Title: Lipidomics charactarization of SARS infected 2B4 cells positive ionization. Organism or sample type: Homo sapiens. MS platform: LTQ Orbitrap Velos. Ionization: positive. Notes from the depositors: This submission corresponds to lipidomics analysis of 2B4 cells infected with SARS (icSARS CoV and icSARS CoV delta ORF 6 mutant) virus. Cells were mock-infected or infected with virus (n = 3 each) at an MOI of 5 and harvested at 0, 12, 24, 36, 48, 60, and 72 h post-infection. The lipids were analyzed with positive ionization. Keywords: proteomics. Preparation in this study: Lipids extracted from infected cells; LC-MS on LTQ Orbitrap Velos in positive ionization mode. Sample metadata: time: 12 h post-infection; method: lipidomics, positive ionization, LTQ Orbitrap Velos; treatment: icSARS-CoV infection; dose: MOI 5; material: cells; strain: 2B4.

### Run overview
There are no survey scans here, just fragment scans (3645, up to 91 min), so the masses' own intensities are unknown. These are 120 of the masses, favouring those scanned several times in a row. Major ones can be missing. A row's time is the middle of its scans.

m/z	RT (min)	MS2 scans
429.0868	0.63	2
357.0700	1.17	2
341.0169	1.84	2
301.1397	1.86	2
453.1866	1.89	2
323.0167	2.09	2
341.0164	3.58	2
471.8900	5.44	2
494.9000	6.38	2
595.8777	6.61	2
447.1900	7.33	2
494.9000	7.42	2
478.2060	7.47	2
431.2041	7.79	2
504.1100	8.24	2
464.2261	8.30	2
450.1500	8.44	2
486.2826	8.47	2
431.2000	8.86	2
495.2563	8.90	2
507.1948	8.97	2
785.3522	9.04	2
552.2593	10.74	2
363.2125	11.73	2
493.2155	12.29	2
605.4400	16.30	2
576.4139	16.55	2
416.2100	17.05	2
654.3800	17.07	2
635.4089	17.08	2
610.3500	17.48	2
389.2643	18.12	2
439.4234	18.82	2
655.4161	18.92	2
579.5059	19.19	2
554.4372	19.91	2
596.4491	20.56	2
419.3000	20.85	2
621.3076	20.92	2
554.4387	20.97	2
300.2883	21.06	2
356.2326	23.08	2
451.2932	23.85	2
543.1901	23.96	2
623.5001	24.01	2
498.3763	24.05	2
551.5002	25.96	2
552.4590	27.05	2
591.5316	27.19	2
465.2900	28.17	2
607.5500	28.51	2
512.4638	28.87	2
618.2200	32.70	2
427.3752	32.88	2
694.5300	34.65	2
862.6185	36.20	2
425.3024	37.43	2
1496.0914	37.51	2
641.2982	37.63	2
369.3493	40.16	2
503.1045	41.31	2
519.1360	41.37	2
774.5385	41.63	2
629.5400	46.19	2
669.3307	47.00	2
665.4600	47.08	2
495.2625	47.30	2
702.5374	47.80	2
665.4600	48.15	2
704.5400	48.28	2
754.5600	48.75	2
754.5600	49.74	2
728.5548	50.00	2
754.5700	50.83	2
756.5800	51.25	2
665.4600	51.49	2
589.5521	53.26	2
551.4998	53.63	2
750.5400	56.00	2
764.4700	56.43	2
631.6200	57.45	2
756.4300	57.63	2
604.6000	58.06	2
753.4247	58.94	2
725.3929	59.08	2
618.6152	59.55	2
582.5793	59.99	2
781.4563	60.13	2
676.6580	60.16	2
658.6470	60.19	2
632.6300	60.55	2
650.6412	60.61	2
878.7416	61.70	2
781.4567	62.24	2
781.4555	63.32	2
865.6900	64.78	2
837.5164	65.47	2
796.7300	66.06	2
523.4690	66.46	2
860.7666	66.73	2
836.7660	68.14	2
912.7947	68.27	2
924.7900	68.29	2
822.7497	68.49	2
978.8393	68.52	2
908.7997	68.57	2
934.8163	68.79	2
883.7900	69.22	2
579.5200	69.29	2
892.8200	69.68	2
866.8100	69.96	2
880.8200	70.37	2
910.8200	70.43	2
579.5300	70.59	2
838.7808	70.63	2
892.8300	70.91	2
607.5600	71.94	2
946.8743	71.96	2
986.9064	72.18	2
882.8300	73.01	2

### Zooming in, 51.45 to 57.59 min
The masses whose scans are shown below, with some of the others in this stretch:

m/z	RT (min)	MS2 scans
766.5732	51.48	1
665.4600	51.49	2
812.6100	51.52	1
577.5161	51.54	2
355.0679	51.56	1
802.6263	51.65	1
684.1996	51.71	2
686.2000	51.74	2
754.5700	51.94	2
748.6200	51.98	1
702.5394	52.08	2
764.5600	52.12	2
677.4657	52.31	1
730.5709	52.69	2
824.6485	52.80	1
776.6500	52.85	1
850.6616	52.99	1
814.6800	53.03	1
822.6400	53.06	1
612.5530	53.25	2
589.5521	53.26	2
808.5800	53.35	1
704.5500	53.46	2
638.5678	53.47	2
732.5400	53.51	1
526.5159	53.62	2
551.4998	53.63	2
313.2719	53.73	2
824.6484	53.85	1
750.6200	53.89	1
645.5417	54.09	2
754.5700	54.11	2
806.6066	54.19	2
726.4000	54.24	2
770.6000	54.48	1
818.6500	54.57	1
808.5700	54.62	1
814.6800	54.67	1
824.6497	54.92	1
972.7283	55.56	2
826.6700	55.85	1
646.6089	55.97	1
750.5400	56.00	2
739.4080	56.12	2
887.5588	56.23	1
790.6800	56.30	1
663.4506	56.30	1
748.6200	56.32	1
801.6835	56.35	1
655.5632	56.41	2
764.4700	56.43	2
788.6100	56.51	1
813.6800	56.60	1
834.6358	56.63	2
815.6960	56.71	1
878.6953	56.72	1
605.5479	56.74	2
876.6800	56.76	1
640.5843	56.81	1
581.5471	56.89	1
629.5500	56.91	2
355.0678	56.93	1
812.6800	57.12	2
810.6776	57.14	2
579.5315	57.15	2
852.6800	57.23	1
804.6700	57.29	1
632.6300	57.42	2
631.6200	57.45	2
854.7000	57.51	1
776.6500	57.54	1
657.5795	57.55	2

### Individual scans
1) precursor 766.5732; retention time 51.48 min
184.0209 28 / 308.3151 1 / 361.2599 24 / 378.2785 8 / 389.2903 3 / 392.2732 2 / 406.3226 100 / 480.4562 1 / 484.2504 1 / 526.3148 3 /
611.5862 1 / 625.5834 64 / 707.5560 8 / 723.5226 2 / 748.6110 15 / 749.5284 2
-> Best ion formula, uncertain: C44H81NO7P+. A better scan would help confirm this. Estimated probability 0.68.
Peaks:
- 378.2785 C26H36NO+
- 361.2599 C22H35NO3+•

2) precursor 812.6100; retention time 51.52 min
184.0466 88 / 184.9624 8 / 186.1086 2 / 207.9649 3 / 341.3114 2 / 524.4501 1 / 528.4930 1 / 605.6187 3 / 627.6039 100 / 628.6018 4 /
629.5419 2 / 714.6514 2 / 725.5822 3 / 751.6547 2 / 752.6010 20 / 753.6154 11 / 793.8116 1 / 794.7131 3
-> Best ion formula, uncertain: C46H87NO8P+.

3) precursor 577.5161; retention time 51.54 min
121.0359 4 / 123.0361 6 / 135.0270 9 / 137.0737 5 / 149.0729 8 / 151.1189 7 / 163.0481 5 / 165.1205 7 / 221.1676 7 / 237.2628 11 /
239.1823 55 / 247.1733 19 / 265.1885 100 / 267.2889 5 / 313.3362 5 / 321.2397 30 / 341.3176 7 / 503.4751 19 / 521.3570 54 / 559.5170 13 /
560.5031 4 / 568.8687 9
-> Ion formula C37H69O4+; adduct and structure open. A better scan would help confirm this.

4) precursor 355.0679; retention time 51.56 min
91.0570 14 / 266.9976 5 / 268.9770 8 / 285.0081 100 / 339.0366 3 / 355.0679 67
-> Reads as siloxane background ion. Estimated probability 0.95.

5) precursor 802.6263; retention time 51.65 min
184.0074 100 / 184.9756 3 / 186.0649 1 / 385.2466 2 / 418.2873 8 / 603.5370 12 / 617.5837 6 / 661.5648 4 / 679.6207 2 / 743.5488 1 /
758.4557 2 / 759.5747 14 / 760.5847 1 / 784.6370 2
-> Best ion formula, uncertain: C45H89NO8P+. A better scan would help confirm this.

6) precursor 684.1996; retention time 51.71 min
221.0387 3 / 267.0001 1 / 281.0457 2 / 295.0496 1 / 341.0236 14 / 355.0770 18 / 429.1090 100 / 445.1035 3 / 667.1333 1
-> Reads as siloxane background ion. A better scan would help confirm this. Estimated probability 0.93.

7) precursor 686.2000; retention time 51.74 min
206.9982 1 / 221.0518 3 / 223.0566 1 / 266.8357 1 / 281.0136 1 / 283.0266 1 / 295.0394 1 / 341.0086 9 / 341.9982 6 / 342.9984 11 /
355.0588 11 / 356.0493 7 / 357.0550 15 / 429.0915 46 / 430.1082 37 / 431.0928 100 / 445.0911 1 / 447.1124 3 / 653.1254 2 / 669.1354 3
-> Reads as siloxane background ion. A better scan would help confirm this. Estimated probability 0.92.

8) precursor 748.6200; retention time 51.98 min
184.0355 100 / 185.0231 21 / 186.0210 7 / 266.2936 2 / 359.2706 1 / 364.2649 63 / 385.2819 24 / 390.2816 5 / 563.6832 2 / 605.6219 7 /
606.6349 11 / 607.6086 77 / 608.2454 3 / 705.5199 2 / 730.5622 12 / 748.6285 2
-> Best ion formula, uncertain: C42H87NO7P+. A better scan would help confirm this.

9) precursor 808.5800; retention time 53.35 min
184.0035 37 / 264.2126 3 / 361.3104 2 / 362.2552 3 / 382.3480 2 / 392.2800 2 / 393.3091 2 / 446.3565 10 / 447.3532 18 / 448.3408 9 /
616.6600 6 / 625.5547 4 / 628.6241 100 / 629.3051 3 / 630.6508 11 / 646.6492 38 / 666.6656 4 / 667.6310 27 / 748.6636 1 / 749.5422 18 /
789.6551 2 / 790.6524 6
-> Best ion formula, uncertain: C46H83NO8P+. Some main peaks are unassigned, so the spectrum may be mixed.

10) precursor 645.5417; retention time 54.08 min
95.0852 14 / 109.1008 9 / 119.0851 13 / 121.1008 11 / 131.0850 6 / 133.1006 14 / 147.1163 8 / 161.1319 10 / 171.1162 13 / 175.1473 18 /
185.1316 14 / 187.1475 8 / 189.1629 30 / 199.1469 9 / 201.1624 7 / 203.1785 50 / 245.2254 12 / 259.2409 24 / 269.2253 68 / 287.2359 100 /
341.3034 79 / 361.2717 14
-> Likely formula C41H72O5 ([M+H]+, ion C41H73O5+). Estimated probability 1.00. Likely class: Glycerolipids.
Peaks:
- 361.2717 C23H37O3+
- 341.3034 C21H41O3+
- 287.2359 C20H31O+
- 269.2253 C20H29+
- 259.2409 C19H31+
- 245.2254 C18H29+
- 203.1785 C15H23+
- 201.1624 C15H21+
- 199.1469 C15H19+
- 189.1629 C14H21+
- 187.1475 C14H19+
- 185.1316 C14H17+
- 175.1473 C13H19+
- 171.1162 C13H15+
- 161.1319 C12H17+
- 147.1163 C11H15+
- 133.1006 C10H13+
- 131.0850 C10H11+
- 121.1008 C9H13+
- 119.0851 C9H11+
- 109.1008 C8H13+
- 95.0852 C7H11+

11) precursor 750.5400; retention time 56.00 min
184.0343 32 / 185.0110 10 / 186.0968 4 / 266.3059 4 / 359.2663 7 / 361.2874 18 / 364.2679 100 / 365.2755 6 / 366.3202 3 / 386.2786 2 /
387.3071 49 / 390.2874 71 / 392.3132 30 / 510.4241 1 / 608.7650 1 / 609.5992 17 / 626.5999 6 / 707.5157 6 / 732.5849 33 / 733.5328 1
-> Best ion formula, uncertain: C43H77NO7P+. A better scan would help confirm this.

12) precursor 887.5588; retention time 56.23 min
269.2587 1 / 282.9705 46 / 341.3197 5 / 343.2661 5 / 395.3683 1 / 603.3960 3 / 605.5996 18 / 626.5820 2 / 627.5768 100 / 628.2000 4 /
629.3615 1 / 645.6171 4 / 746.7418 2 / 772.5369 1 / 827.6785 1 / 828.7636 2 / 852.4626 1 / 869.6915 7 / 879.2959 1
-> Best ion formula, uncertain: C47H84O13P+. A better scan would help confirm this.

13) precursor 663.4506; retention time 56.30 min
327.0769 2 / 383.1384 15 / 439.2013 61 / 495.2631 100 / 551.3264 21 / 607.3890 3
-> Likely Tris(2,4-di-tert-butylphenyl)phosphate, CC(C)(C)c1ccc(OP(=O)(Oc2ccc(C(C)(C)C)cc2C(C)(C)C)Oc2ccc(C(C)(C)C)cc2C(C)(C)C)c(C(C)(C)C)c1 or a close isomer (C42H63O4P, [M+H]+). Estimated probability 0.83.
Peaks:
- 551.3264 C34H48O4P+
- 495.2631 C30H40O4P+
- 439.2013 C26H32O4P+
- 383.1384 C22H24O4P+
Ranked candidates for C42H63O4P [M+H]+:
- Tris(2,4-di-tert-butylphenyl)phosphate, CC(C)(C)c1ccc(OP(=O)(Oc2ccc(C(C)(C)C)cc2C(C)(C)C)Oc2ccc(C(C)(C)C)cc2C(C)(C)C)c(C(C)(C)C)c1 43%
- tris(3,5-ditert-butylphenyl) phosphate, CC(C)(C)c1cc(OP(=O)(Oc2cc(C(C)(C)C)cc(C(C)(C)C)c2)Oc2cc(C(C)(C)C)cc(C(C)(C)C)c2)cc(C(C)(C)C)c1 3%
- other 54%

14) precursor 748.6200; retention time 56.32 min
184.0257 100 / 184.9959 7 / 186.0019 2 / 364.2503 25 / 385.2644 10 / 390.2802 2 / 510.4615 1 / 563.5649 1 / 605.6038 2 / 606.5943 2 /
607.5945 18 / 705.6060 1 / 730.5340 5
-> Best ion formula, uncertain: C42H87NO7P+. A better scan would help confirm this.

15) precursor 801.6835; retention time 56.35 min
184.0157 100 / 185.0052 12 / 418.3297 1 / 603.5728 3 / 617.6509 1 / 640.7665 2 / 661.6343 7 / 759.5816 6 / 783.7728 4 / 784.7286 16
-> Probably PE-Cer 44:1;O2, C46H93N2O6P, as [M+H]+. A better scan would help confirm this. Estimated probability 0.71.
Peaks:
- 661.6343 C39H86N2O3P+
- 184.0157 C7H7NO3P+

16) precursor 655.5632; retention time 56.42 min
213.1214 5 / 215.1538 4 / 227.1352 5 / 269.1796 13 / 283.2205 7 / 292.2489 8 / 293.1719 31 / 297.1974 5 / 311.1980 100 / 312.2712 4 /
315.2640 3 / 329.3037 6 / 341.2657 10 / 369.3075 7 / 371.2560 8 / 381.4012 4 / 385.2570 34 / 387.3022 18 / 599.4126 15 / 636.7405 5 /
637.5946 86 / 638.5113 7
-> Ion formula C43H75O4+; adduct and structure open. A better scan would help confirm this.

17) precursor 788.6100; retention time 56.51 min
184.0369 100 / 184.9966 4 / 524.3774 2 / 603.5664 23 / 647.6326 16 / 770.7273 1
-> Best ion formula, uncertain: C44H87NO8P+. A better scan would help confirm this. Estimated probability 0.62.
Peaks:
- 647.6326 C43H83O3+
- 603.5664 C40H75O3+
- 184.0369 C4H11NO5P+

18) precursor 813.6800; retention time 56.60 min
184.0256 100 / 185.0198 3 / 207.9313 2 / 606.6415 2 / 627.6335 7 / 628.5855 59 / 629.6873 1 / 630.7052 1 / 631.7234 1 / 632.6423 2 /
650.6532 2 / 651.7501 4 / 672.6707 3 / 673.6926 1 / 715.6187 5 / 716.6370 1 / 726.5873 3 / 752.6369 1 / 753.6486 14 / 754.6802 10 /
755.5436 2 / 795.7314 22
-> Best ion formula, uncertain: C47H94N2O6P+. A better scan would help confirm this.

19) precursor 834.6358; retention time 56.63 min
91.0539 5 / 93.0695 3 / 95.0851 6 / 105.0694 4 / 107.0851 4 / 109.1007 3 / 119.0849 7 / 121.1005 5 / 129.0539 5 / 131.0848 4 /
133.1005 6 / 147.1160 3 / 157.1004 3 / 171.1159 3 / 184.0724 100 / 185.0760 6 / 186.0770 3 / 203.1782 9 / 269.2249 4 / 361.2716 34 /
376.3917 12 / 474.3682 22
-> Ion formula C49H89NO7P+; adduct and structure open. Estimated probability 0.93.
Peaks:
- 474.3682 C26H53NO4P+
- 376.3917 C26H50N+
- 361.2716 C23H37O3+
- 203.1782 C15H23+
- 184.0724 C5H15NO4P+
- 133.1005 C10H13+
- 129.0539 C6H9O3+
- 121.1005 C9H13+
- 119.0849 C9H11+
- 105.0694 C8H9+
- 95.0851 C7H11+
- 91.0539 C7H7+

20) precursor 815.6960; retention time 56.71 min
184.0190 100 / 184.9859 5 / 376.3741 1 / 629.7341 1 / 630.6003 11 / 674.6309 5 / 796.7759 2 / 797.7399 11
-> Best ion formula, uncertain: C47H96N2O6P+. A better scan would help confirm this.

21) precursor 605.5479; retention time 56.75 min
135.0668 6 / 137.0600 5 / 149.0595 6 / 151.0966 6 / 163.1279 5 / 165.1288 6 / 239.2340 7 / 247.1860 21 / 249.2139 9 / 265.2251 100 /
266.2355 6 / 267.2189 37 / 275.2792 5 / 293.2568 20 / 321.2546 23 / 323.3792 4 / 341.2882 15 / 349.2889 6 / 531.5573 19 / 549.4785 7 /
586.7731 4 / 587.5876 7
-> Ion formula C39H73O4+; adduct and structure open. A better scan would help confirm this.

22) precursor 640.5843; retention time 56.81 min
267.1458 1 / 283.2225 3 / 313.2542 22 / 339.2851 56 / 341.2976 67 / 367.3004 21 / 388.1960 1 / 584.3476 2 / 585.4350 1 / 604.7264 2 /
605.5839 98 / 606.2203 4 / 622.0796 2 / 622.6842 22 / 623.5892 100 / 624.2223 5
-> Ion formula C39H78NO5+; adduct and structure open. Some main peaks are unassigned, so the spectrum may be mixed.

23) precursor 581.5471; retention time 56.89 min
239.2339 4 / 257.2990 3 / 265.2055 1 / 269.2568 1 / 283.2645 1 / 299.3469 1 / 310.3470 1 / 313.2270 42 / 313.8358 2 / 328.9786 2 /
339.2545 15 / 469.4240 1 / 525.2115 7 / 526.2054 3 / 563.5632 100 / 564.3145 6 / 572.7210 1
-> Best ion formula, uncertain: C37H73O4+. A better scan would help confirm this. Some main peaks are unassigned, so the spectrum may be mixed.

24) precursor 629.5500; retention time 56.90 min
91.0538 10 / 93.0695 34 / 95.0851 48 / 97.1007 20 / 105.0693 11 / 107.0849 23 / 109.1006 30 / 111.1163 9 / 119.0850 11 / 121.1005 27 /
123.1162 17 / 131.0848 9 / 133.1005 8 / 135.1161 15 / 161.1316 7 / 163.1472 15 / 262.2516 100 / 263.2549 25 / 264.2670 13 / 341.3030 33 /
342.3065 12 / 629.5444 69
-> Low-mass fragments fit 163.1472 C12H19+, 161.1316 C12H17+, 135.1161 C10H15+, 133.1005 C10H13+, 131.0848 C10H11+, 123.1162 C9H15+, 121.1005 C9H13+, 119.0850 C9H11+, 111.1163 C8H15+, 109.1006 C8H13+, 107.0849 C8H11+, 105.0693 C8H9+, 97.1007 C7H13+, 95.0851 C7H11+, 93.0695 C7H9+, 91.0538 C7H7+. Formula: undetermined. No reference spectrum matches.

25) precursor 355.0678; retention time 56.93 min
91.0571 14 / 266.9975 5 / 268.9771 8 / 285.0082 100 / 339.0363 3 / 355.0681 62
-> Reads as siloxane background ion. Estimated probability 0.95.

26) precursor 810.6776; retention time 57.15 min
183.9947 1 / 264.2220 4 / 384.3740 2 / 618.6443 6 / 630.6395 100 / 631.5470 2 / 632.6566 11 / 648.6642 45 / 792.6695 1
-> Ion formula C48H92NO8+; adduct and structure open. A better scan would help confirm this.

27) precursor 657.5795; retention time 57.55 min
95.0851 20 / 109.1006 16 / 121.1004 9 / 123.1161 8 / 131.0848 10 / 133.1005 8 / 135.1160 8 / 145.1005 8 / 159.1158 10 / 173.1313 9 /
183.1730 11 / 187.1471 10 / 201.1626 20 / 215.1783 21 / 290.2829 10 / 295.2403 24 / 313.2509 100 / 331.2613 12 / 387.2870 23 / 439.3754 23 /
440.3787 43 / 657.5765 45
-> Ion formula C43H77O4+; adduct and structure open. Estimated probability 1.00.
Peaks:
- 657.5765 C43H77O4+ (precursor)
- 439.3754 C27H51O4+
- 387.2870 C25H39O3+
- 331.2613 C22H35O2+
- 313.2509 C22H33O+
- 295.2403 C22H31+
- 215.1783 C16H23+
- 201.1626 C15H21+
- 187.1471 C14H19+
- 183.1730 C12H23O+
- 173.1313 C13H17+
- 159.1158 C12H15+
- 145.1005 C11H13+
- 135.1160 C10H15+
- 133.1005 C10H13+
- 131.0848 C10H11+
- 123.1161 C9H15+
- 121.1004 C9H13+
- 109.1006 C8H13+
- 95.0851 C7H11+

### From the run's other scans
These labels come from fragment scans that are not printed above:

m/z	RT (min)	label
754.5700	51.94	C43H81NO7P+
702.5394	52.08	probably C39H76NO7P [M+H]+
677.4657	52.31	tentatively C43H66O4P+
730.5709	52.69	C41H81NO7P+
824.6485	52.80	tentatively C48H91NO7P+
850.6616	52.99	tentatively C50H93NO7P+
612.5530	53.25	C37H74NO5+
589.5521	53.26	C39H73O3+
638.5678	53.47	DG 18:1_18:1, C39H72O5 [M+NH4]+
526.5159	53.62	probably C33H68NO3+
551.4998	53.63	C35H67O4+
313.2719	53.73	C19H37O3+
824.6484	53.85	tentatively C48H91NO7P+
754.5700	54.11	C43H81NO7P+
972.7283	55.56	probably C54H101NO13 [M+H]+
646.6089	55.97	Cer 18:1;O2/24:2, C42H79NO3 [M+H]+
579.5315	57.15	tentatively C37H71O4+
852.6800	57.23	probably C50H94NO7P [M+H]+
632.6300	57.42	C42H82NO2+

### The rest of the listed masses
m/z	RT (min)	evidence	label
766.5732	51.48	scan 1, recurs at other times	tentatively C44H81NO7P+ (perhaps background, or a peak's tail)
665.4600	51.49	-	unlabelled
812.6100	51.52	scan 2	tentatively C46H87NO8P+
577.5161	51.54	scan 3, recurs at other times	probably C37H69O4+ (perhaps background, or a peak's tail)
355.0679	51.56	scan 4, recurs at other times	probably a siloxane background ion (perhaps background, or a peak's tail)
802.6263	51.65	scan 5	tentatively C45H89NO8P+
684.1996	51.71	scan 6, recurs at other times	probably a siloxane background ion (perhaps background, or a peak's tail)
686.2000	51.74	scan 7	probably a siloxane background ion
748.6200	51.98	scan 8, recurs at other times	tentatively C42H87NO7P+ (perhaps background, or a peak's tail)
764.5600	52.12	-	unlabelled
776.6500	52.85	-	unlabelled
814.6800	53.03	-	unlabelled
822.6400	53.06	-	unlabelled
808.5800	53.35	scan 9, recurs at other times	tentatively C46H83NO8P+ (the spectrum may be mixed) (perhaps background, or a peak's tail)
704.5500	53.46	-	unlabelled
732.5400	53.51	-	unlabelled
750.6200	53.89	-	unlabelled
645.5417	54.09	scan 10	probably C41H72O5 [M+H]+
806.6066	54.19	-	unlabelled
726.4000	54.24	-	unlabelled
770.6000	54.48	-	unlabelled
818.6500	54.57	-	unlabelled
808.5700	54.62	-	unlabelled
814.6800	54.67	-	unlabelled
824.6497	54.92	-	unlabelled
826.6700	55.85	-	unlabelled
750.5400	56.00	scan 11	tentatively C43H77NO7P+
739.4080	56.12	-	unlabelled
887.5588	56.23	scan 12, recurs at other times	tentatively C47H84O13P+ (perhaps background, or a peak's tail)
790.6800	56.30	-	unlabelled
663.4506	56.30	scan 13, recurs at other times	likely Tris(2,4-di-tert-butylphenyl)phosphate or an isomer, C42H63O4P [M+H]+, usually a lab contaminant (perhaps background, or a peak's tail)
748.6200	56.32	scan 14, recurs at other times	tentatively C42H87NO7P+ (perhaps background, or a peak's tail)
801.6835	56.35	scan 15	likely PE-Cer 44:1;O2, C46H93N2O6P [M+H]+
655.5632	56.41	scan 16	probably C43H75O4+
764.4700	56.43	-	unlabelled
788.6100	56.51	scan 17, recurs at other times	tentatively C44H87NO8P+ (perhaps background, or a peak's tail)
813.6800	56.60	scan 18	tentatively C47H94N2O6P+
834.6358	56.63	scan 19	C49H89NO7P+
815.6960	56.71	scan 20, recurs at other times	tentatively C47H96N2O6P+ (perhaps background, or a peak's tail)
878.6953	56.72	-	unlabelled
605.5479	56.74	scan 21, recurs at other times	probably C39H73O4+ (perhaps background, or a peak's tail)
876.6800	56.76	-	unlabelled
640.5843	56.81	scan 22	probably C39H78NO5+ (the spectrum may be mixed)
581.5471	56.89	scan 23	tentatively C37H73O4+ (the spectrum may be mixed)
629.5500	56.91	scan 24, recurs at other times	unlabelled (perhaps background, or a peak's tail)
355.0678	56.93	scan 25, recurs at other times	probably a siloxane background ion (perhaps background, or a peak's tail)
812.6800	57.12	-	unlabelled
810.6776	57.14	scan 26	probably C48H92NO8+
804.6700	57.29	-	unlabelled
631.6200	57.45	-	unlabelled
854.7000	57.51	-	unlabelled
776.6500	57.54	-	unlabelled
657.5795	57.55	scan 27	C43H77O4+